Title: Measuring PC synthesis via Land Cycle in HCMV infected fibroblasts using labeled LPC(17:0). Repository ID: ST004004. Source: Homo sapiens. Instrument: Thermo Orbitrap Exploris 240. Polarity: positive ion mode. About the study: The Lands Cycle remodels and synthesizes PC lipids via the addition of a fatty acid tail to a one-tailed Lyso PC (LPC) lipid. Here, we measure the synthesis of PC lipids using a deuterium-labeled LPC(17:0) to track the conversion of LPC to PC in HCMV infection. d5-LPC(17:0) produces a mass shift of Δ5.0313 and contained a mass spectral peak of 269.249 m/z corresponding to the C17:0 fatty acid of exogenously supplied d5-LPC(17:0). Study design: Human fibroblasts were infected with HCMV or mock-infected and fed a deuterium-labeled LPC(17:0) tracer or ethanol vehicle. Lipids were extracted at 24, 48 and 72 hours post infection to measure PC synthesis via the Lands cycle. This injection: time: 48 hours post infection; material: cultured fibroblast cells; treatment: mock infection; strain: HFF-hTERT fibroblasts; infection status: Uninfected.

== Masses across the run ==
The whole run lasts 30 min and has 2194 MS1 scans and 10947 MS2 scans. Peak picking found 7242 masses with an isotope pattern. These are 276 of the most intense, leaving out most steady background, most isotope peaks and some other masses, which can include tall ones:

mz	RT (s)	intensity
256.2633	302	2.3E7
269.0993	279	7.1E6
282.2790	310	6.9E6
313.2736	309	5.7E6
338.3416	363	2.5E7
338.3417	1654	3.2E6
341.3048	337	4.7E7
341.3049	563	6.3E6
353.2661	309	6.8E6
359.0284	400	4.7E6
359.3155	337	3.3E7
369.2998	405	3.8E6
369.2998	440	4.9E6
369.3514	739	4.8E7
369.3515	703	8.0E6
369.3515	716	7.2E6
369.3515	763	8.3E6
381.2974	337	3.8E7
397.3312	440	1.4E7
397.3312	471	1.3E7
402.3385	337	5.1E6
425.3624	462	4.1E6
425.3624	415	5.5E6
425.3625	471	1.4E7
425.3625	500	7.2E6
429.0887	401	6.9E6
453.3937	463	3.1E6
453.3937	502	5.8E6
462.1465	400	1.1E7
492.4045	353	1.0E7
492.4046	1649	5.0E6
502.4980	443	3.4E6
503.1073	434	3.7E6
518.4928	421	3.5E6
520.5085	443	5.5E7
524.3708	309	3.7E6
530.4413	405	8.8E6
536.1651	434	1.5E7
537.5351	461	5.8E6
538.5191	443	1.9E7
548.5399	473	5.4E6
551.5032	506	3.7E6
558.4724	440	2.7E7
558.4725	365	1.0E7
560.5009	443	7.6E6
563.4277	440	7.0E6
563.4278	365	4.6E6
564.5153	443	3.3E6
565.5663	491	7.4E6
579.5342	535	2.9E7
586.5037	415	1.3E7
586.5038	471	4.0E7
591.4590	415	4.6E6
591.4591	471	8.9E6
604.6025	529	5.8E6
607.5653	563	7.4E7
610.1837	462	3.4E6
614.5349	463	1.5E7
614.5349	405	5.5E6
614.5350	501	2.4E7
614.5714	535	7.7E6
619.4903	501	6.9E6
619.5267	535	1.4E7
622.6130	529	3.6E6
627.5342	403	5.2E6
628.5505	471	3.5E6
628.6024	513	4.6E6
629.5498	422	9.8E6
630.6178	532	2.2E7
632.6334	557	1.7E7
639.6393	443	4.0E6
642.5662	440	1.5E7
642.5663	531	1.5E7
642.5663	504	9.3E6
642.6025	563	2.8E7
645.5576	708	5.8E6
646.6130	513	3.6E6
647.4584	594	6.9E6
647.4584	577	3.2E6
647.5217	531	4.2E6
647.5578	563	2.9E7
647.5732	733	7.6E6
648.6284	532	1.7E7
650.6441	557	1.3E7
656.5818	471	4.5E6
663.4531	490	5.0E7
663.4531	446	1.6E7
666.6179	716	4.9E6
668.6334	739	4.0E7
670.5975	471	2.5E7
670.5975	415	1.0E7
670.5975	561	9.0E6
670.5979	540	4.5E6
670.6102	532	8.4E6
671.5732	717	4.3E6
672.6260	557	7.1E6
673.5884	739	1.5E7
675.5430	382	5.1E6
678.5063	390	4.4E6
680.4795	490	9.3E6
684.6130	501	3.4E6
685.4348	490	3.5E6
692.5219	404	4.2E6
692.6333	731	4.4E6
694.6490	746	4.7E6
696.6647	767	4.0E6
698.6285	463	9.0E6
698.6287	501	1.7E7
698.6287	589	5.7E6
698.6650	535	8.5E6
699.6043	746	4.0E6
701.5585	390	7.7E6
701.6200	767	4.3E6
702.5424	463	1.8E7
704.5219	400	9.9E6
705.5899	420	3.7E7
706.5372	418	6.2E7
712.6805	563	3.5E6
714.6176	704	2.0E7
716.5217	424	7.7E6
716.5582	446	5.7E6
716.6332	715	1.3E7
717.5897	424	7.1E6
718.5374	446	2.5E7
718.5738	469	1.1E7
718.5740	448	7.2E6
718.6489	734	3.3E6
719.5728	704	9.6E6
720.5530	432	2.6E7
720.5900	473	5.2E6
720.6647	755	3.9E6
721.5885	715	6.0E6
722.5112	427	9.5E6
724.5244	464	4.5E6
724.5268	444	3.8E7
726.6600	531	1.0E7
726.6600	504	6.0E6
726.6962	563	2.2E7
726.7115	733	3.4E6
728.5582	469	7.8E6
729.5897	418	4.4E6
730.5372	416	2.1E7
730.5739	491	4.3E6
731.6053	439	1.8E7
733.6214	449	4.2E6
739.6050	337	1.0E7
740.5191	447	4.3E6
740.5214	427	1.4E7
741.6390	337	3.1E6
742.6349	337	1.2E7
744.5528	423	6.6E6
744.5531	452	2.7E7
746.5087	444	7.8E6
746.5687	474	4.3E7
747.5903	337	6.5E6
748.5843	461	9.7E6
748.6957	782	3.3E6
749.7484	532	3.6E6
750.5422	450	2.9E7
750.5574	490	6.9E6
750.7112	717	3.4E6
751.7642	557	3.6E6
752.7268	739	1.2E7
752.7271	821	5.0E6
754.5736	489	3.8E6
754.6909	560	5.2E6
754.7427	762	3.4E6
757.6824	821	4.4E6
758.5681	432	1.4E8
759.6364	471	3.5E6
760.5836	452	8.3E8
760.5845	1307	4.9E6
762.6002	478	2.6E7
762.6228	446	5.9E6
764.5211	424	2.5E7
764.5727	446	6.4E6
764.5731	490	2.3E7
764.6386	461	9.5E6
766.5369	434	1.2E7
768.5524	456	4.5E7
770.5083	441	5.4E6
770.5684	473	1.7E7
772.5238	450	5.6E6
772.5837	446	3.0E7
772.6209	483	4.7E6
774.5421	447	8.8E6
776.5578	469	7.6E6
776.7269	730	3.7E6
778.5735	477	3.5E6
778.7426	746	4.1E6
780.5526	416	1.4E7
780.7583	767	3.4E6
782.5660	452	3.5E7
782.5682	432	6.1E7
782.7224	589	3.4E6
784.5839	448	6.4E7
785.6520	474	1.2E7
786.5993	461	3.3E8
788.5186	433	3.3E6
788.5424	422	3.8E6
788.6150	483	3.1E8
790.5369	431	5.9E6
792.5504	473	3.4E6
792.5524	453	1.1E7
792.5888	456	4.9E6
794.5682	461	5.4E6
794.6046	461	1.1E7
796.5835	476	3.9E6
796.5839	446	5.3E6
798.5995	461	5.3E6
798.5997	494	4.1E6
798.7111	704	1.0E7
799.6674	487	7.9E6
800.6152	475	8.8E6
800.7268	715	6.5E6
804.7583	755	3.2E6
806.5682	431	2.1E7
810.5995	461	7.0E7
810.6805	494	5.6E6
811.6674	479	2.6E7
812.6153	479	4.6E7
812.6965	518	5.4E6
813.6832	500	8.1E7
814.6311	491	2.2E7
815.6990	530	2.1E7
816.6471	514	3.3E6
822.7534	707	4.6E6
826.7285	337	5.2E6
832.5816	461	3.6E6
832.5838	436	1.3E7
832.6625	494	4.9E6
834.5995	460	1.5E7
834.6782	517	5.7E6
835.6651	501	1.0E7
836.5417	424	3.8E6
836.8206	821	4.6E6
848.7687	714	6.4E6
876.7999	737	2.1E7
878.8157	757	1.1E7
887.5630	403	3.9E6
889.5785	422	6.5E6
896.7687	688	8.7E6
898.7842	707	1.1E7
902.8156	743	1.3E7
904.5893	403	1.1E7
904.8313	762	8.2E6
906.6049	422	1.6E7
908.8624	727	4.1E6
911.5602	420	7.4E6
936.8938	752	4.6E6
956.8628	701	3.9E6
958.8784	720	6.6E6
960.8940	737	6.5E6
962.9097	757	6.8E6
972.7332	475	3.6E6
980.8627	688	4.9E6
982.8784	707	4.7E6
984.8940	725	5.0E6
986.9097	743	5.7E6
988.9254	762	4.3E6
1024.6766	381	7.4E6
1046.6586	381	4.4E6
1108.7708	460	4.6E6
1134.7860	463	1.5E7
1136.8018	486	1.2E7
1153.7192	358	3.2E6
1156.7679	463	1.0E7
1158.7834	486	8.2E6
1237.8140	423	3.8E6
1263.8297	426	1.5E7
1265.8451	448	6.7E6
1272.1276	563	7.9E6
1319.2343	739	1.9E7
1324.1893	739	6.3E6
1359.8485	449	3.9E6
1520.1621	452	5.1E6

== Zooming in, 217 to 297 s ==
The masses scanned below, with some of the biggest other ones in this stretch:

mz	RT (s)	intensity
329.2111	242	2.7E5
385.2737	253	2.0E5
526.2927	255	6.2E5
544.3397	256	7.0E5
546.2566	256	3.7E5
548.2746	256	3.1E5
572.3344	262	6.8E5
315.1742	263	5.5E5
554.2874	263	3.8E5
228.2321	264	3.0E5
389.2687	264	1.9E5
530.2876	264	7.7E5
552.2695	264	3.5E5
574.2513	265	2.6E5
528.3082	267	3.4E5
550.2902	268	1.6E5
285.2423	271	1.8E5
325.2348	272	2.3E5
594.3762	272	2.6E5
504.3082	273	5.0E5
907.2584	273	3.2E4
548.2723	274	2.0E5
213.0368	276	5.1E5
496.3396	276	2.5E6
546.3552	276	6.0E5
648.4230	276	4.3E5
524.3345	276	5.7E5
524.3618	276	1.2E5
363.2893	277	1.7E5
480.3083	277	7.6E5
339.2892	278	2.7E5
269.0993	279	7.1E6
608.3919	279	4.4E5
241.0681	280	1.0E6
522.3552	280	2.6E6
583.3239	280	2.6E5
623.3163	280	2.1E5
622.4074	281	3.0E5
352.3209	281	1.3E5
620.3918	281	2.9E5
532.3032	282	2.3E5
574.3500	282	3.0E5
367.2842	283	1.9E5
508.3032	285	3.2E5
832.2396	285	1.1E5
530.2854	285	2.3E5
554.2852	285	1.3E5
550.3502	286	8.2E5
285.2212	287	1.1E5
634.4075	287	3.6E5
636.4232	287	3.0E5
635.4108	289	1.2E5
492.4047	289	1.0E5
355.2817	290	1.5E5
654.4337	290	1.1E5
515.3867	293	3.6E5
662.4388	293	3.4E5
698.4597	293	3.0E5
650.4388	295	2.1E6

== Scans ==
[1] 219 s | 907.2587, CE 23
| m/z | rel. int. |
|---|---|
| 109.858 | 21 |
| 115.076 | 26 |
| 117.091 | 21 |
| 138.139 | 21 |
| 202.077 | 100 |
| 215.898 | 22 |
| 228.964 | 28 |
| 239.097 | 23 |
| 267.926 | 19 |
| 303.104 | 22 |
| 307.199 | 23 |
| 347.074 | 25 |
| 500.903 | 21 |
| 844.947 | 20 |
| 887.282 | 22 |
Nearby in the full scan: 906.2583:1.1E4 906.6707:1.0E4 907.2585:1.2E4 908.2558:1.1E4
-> No confident formula. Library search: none.

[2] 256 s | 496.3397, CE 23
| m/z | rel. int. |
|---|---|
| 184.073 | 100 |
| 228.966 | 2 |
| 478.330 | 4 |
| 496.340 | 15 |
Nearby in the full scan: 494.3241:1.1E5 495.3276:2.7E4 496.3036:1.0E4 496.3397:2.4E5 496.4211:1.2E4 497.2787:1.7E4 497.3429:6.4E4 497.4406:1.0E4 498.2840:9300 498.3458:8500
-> Composition C24H51NO7P+; not identified further.
Peak assignments: 184.073 C5H15NO4P+; 478.330 C24H49NO6P+ (H2O lost); 496.340 precursor

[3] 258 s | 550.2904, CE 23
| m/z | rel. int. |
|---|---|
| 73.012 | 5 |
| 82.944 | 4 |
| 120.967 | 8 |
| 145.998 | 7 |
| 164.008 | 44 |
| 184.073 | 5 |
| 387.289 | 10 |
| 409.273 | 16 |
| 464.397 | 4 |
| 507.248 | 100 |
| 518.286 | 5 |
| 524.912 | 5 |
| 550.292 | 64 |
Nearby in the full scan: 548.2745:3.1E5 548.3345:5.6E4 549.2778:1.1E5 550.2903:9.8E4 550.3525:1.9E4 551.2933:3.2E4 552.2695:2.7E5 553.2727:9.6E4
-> Composition C27H46NNaO7P+; not identified further.
Peak assignments: 145.998 C2H6NNaO3P+; 164.008 C2H8NNaO4P+; 387.289 C25H39O3+; 409.273 C23H40NO3P+•; 507.248 C25H41NaO7P+ (C2H5N lost); 550.292 precursor

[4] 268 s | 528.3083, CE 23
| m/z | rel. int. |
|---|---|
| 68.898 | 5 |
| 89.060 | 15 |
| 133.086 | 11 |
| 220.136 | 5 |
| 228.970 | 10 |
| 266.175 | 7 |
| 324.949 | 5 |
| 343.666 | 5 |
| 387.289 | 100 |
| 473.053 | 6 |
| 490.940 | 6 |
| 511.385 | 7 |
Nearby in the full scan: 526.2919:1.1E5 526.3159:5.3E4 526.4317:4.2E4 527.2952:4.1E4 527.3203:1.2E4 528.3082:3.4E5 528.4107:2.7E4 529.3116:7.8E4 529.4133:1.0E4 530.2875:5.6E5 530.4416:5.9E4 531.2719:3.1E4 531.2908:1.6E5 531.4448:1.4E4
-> LPE 22:5, C27H46NO7P, [M+H]+; lysophosphatidylethanolamine by its class-specific fragments.
Peak assignments: 266.175 C15H24NO3+; 387.289 C25H39O3+

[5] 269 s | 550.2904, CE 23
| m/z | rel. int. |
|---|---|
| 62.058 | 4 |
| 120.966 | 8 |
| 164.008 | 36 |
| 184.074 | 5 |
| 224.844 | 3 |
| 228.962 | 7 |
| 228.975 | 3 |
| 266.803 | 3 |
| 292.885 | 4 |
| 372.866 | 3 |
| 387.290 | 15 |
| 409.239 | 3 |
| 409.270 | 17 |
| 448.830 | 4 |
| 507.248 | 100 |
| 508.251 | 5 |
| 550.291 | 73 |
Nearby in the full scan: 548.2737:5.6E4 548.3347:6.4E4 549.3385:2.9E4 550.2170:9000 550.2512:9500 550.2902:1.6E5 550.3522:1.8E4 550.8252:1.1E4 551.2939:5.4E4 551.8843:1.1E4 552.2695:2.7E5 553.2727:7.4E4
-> Appears at about the same time as scan 4, and the two masses fit one molecule, C27H46NO7P, as [M+H]+ there and [M+Na]+ here. That would make the ion C27H46NNaO7P+.
Peak assignments: 164.008 C2H8NNaO4P+; 387.290 C25H39O3+; 409.270 C25H38NaO3+; 507.248 C25H41NaO7P+ (C2H5N lost); 550.291 precursor

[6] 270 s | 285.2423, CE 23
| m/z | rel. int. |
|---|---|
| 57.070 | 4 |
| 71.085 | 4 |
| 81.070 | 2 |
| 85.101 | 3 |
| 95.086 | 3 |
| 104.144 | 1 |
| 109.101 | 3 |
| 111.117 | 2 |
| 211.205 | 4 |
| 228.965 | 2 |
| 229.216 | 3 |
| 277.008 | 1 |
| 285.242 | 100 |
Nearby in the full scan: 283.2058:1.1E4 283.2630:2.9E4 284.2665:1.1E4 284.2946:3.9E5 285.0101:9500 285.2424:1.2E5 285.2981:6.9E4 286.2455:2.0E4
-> Composition C17H33O3+; not identified further.
Peak assignments: 57.070 C4H9+; 71.085 C5H11+; 81.070 C6H9+; 85.101 C6H13+; 95.086 C7H11+; 109.101 C8H13+; 111.117 C8H15+; 211.205 C14H27O+ (C3H6O2 lost); 229.216 C14H29O2+ (C3H4O lost); 285.242 precursor

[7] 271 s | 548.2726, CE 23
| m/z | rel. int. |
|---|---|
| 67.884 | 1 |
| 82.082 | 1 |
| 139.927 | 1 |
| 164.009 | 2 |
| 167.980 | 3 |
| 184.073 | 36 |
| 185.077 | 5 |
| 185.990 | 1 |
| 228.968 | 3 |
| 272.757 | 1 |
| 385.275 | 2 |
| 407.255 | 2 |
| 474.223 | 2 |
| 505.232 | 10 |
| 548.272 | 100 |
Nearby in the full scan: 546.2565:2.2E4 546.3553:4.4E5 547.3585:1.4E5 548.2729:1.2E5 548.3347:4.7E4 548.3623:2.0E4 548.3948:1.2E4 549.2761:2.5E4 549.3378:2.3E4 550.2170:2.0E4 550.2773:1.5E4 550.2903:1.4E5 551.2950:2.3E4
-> Composition C27H44NNaO7P+; not identified further. Class: Glycerophospholipids.
Peak assignments: 164.009 C2H8NNaO4P+; 407.255 C25H36NaO3+; 505.232 C25H39NaO7P+ (C2H5N lost); 548.272 precursor

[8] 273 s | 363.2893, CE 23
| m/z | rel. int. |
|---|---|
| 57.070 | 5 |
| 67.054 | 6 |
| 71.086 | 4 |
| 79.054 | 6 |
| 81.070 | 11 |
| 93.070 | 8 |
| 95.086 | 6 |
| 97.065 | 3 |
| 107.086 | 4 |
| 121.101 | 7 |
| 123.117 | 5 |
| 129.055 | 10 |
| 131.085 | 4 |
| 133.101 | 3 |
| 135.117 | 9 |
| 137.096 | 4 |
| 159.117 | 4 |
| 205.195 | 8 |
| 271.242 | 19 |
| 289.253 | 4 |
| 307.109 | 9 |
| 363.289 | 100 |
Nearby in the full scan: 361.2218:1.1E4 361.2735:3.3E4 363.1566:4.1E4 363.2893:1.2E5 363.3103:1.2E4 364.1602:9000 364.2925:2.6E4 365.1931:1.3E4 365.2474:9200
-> Ion formula probably C23H39O3+.
Peak assignments: 57.070 C4H9+; 67.054 C5H7+; 71.086 C5H11+; 79.054 C6H7+; 81.070 C6H9+; 93.070 C7H9+; 95.086 C7H11+; 97.065 C6H9O+; 107.086 C8H11+; 121.101 C9H13+; 123.117 C9H15+; 129.055 C6H9O3+; 131.085 C10H11+; 133.101 C10H13+; 135.117 C10H15+; 137.096 C9H13O+; 159.117 C12H15+; 205.195 C15H25+; 271.242 C20H31+ (C3H8O3 lost); 289.253 C20H33O+ (C3H6O2 lost); 363.289 precursor

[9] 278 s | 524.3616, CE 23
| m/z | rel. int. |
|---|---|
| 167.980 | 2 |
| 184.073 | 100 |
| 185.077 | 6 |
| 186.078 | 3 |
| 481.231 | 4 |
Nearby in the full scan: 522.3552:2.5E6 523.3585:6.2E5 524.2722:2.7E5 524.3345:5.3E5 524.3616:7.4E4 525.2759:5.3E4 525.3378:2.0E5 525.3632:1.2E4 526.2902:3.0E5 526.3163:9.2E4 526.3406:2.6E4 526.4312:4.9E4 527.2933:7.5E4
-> Composition C26H53NO7P+; not identified further. The selected precursor is its M+2 isotope peak. The spectrum may be mixed.

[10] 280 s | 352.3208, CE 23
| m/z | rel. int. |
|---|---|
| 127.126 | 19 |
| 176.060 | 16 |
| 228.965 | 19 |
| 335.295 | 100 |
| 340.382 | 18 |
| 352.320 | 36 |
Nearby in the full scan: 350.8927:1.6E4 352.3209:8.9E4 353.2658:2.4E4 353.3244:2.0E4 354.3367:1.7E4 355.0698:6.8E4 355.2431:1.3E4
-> Composition C22H42NO2+; not identified further.
Peak assignments: 335.295 C22H39O2+ (NH3 lost); 352.320 precursor

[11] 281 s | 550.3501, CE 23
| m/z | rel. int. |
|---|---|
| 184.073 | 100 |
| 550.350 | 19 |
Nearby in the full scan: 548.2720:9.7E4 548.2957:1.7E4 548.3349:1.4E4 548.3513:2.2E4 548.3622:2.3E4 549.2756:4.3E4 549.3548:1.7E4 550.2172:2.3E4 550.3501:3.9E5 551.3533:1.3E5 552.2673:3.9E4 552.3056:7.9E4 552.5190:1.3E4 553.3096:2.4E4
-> Composition C27H53NO8P+; not identified further.
Peak assignments: 184.073 C5H15NO4P+; 550.350 precursor
Ranked candidates: CCCCCCCCC=CCCCCCCCC(=O)OCC(COP(=O)(O)OCC[N+](C)(C)C)OC=O as [M+H]+ (0.10); CCCCCCCCC=CCCCCCCCC(=O)OC(COC=O)COP(=O)(O)OCC[N+](C)(C)C as [M]+ (0.07); none of these (0.83)

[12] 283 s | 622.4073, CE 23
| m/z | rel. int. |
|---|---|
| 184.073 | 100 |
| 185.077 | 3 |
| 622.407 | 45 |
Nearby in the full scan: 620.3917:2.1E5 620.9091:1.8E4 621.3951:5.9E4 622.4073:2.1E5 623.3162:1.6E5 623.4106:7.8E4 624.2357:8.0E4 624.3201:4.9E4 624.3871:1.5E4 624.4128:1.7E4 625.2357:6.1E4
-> Composition C31H61NO9P+; not identified further.
Peak assignments: 184.073 C5H15NO4P+; 622.407 precursor

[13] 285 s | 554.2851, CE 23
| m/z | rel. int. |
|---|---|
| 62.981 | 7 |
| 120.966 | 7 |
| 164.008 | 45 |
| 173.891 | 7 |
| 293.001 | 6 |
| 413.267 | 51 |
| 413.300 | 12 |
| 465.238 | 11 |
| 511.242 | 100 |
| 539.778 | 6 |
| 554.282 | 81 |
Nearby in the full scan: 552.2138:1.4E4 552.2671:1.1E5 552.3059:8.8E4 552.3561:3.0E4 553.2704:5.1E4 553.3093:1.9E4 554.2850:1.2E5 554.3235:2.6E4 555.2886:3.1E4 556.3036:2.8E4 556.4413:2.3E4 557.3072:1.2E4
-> Ion C26H46NNaO8P+, likely [M+Na]+ of C26H46NO8P; structure open.
Peak assignments: 164.008 C2H8NNaO4P+; 465.238 C23H39NaO6P+ (C3H7NO2 lost); 511.242 C24H41NaO8P+ (C2H5N lost); 554.282 precursor

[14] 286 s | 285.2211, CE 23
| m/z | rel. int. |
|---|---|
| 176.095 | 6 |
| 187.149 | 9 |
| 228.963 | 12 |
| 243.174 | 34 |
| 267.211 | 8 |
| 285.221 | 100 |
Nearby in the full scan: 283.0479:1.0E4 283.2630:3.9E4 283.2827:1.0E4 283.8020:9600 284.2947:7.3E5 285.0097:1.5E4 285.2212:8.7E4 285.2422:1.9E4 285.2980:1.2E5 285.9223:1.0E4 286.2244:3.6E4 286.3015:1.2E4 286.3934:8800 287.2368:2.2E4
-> Composition C20H29O+; not identified further.
Peak assignments: 187.149 C14H19+ (C6H10O lost); 243.174 C17H23O+ (C3H6 lost); 267.211 C20H27+ (H2O lost); 285.221 precursor
Ranked candidates: CC1=CC(=O)CC2C1(C)CCC(C)C2(C)CCC(C)CC(=O)O as [M+H-2H2O]+ (0.44); Dehydroabietal, CC(C)c1ccc2c(c1)CCC1C(C)(C=O)CCCC21C as [M+H]+ (0.05); none of these (0.51)

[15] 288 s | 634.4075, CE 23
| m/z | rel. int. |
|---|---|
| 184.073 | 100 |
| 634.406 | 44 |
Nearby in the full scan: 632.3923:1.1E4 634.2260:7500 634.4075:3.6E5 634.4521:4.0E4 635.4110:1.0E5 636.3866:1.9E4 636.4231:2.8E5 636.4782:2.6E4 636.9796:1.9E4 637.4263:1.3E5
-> Ion formula probably C32H61NO9P+. Class: Glycerophospholipids. This scan alone may not settle the call.
Peak assignments: 184.073 C5H15NO4P+; 634.406 precursor

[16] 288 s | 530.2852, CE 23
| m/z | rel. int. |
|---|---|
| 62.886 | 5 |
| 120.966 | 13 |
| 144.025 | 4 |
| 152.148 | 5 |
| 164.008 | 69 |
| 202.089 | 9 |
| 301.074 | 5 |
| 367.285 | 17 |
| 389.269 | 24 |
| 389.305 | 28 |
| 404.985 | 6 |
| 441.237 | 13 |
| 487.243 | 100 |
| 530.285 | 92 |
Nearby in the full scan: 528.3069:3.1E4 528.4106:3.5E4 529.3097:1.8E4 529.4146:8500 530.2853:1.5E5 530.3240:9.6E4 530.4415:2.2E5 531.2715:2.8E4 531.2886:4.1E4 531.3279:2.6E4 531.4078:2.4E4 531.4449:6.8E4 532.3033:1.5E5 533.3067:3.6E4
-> Ion C24H46NNaO8P+, likely [M+Na]+ of C24H46NO8P; structure open. The spectrum may be mixed.
Peak assignments: 164.008 C2H8NNaO4P+; 367.285 C22H39O4+; 441.237 C21H39NaO6P+ (C3H7NO2 lost); 487.243 C22H41NaO8P+ (C2H5N lost); 530.285 precursor

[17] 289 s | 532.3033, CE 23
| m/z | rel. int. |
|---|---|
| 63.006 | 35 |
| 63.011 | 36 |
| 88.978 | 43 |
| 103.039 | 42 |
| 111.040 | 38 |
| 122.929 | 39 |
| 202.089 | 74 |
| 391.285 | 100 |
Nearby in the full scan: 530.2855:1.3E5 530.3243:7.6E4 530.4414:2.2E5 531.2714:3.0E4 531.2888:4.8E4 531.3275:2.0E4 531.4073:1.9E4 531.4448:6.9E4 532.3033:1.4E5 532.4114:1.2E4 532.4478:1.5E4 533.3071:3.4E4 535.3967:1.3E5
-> Ion formula probably C26H47NO8P+.
Peak assignments: 63.011 C4HN+•; 103.039 C4H7O3+; 391.285 C24H39O4+

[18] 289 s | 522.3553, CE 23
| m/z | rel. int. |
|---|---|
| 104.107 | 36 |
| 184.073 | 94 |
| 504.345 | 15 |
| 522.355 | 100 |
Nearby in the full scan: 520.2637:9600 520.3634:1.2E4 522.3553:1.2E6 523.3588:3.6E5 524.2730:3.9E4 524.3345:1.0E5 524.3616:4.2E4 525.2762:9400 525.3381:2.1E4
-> LPC 18:1, C26H52NO7P, [M+H]+; lysophosphatidylcholine by its class-specific fragments.
Peak assignments: 104.107 C5H14NO+; 184.073 C5H15NO4P+; 504.345 C26H51NO6P+ (H2O lost); 522.355 precursor

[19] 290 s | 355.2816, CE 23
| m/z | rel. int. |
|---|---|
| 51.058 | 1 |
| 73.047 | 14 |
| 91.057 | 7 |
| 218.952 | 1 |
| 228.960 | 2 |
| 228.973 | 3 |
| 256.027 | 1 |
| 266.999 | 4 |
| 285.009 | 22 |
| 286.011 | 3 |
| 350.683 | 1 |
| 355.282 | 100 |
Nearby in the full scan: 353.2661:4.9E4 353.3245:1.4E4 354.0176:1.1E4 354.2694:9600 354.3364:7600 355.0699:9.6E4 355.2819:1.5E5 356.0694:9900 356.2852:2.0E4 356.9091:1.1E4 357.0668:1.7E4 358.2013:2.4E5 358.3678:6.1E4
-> Reads as siloxane background ion.

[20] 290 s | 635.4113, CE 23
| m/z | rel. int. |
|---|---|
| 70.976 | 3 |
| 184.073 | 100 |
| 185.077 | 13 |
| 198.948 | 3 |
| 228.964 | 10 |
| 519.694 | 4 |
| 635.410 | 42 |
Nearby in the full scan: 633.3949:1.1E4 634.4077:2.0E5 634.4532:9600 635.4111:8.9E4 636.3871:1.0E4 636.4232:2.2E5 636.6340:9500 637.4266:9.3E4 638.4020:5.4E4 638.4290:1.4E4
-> Ion formula probably C32H61NO9P+.

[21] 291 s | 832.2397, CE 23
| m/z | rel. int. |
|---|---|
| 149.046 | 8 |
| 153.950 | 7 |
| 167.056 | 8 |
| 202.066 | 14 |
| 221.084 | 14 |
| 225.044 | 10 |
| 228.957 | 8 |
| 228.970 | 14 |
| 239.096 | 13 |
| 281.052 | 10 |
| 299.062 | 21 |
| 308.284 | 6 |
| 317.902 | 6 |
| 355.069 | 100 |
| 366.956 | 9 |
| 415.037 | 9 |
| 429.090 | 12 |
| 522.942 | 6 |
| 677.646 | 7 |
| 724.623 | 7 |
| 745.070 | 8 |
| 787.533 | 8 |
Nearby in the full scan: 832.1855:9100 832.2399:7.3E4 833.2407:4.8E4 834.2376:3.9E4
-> Reads as siloxane background ion. This scan alone may not settle the call.

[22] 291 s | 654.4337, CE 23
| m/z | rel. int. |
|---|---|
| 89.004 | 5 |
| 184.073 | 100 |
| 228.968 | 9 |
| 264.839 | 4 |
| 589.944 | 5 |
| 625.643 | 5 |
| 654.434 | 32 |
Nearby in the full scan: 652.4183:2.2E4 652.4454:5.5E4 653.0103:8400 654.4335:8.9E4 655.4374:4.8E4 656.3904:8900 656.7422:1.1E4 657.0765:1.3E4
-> Ion formula probably C32H65NO10P+. This ion alone may not settle the call.
Peak assignments: 184.073 C5H15NO4P+; 654.434 precursor

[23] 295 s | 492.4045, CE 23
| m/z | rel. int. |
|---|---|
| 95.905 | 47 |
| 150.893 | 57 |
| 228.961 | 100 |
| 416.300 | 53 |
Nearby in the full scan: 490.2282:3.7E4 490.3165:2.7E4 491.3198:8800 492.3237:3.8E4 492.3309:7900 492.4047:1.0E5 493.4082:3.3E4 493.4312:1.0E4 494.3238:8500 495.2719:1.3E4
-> Ion formula probably C30H54NO4+. Some main peaks are unassigned, so the spectrum may be mixed.

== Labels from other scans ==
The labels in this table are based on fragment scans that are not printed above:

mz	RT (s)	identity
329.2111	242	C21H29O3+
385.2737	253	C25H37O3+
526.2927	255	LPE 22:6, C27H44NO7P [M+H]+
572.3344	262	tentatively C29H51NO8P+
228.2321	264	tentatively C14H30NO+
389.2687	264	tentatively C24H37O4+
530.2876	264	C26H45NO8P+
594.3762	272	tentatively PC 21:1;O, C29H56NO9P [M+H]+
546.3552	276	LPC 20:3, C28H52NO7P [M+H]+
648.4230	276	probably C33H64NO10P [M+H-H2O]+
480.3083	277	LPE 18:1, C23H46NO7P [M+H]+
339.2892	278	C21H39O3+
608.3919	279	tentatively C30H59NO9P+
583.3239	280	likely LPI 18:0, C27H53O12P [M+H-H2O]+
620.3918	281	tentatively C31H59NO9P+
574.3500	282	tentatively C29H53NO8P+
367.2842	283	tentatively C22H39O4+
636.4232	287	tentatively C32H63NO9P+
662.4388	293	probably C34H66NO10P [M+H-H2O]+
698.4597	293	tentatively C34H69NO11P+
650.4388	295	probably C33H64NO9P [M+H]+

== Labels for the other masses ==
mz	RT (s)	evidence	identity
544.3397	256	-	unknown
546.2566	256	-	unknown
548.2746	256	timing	probably [M+Na]+ of the molecule that gives 526.2927 (LPE 22:6)
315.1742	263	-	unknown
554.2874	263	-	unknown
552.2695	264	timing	probably [M+Na]+ of the molecule that gives 530.2876 (C26H44NO8P)
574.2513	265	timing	probably [M+2Na-H]+ of the molecule that gives 530.2876 (C26H44NO8P)
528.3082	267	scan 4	LPE 22:5, C27H46NO7P [M+H]+
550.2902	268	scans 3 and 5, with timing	probably [M+Na]+ of the molecule that gives 528.3082 (LPE 22:5)
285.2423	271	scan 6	C17H33O3+
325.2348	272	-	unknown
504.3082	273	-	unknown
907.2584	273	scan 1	unknown
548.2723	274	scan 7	C27H44NNaO7P+
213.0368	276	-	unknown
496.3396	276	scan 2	C24H51NO7P+
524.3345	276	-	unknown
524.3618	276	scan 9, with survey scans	probably an isotope peak of 522.3552
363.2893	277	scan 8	tentatively C23H39O3+
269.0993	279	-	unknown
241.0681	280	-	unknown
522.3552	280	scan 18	LPC 18:1, C26H52NO7P [M+H]+
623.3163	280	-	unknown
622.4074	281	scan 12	C31H61NO9P+
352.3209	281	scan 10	C22H42NO2+
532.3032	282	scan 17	tentatively C26H47NO8P+
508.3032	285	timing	probably [M+H]+ of the molecule that gives 530.2854 (C24H46NO8P)
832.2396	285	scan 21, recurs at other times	probably a siloxane background ion (perhaps background, or a peak's tail)
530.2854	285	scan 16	probably C24H46NO8P [M+Na]+ (the spectrum may be mixed)
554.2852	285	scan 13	probably C26H46NO8P [M+Na]+
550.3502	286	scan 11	C27H53NO8P+
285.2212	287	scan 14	C20H29O+
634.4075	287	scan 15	tentatively C32H61NO9P+
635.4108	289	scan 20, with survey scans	probably an isotope peak of 634.4075
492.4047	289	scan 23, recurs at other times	tentatively C30H54NO4+ (the spectrum may be mixed) (perhaps background, or a peak's tail)
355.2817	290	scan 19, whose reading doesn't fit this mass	unknown
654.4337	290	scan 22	tentatively C32H65NO10P+
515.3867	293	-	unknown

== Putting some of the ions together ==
- At 255 s, 2 masses probably come from one molecule, LPE 22:6 (C27H44NO7P): 526.2927 [M+H]+ and 548.2746 [M+Na]+.
- At 264 s, 3 masses probably come from one molecule, C26H44NO8P: 530.2876 [M+H]+, 552.2695 [M+Na]+ and 574.2513 [M+2Na-H]+.
- At 267 s, 2 masses probably come from one molecule, LPE 22:5 (C27H46NO7P): 528.3082 [M+H]+ and 550.2902 [M+Na]+.
- At 285 s, 2 masses probably come from one molecule, C24H46NO8P: 530.2854 [M+Na]+ and 508.3032 [M+H]+.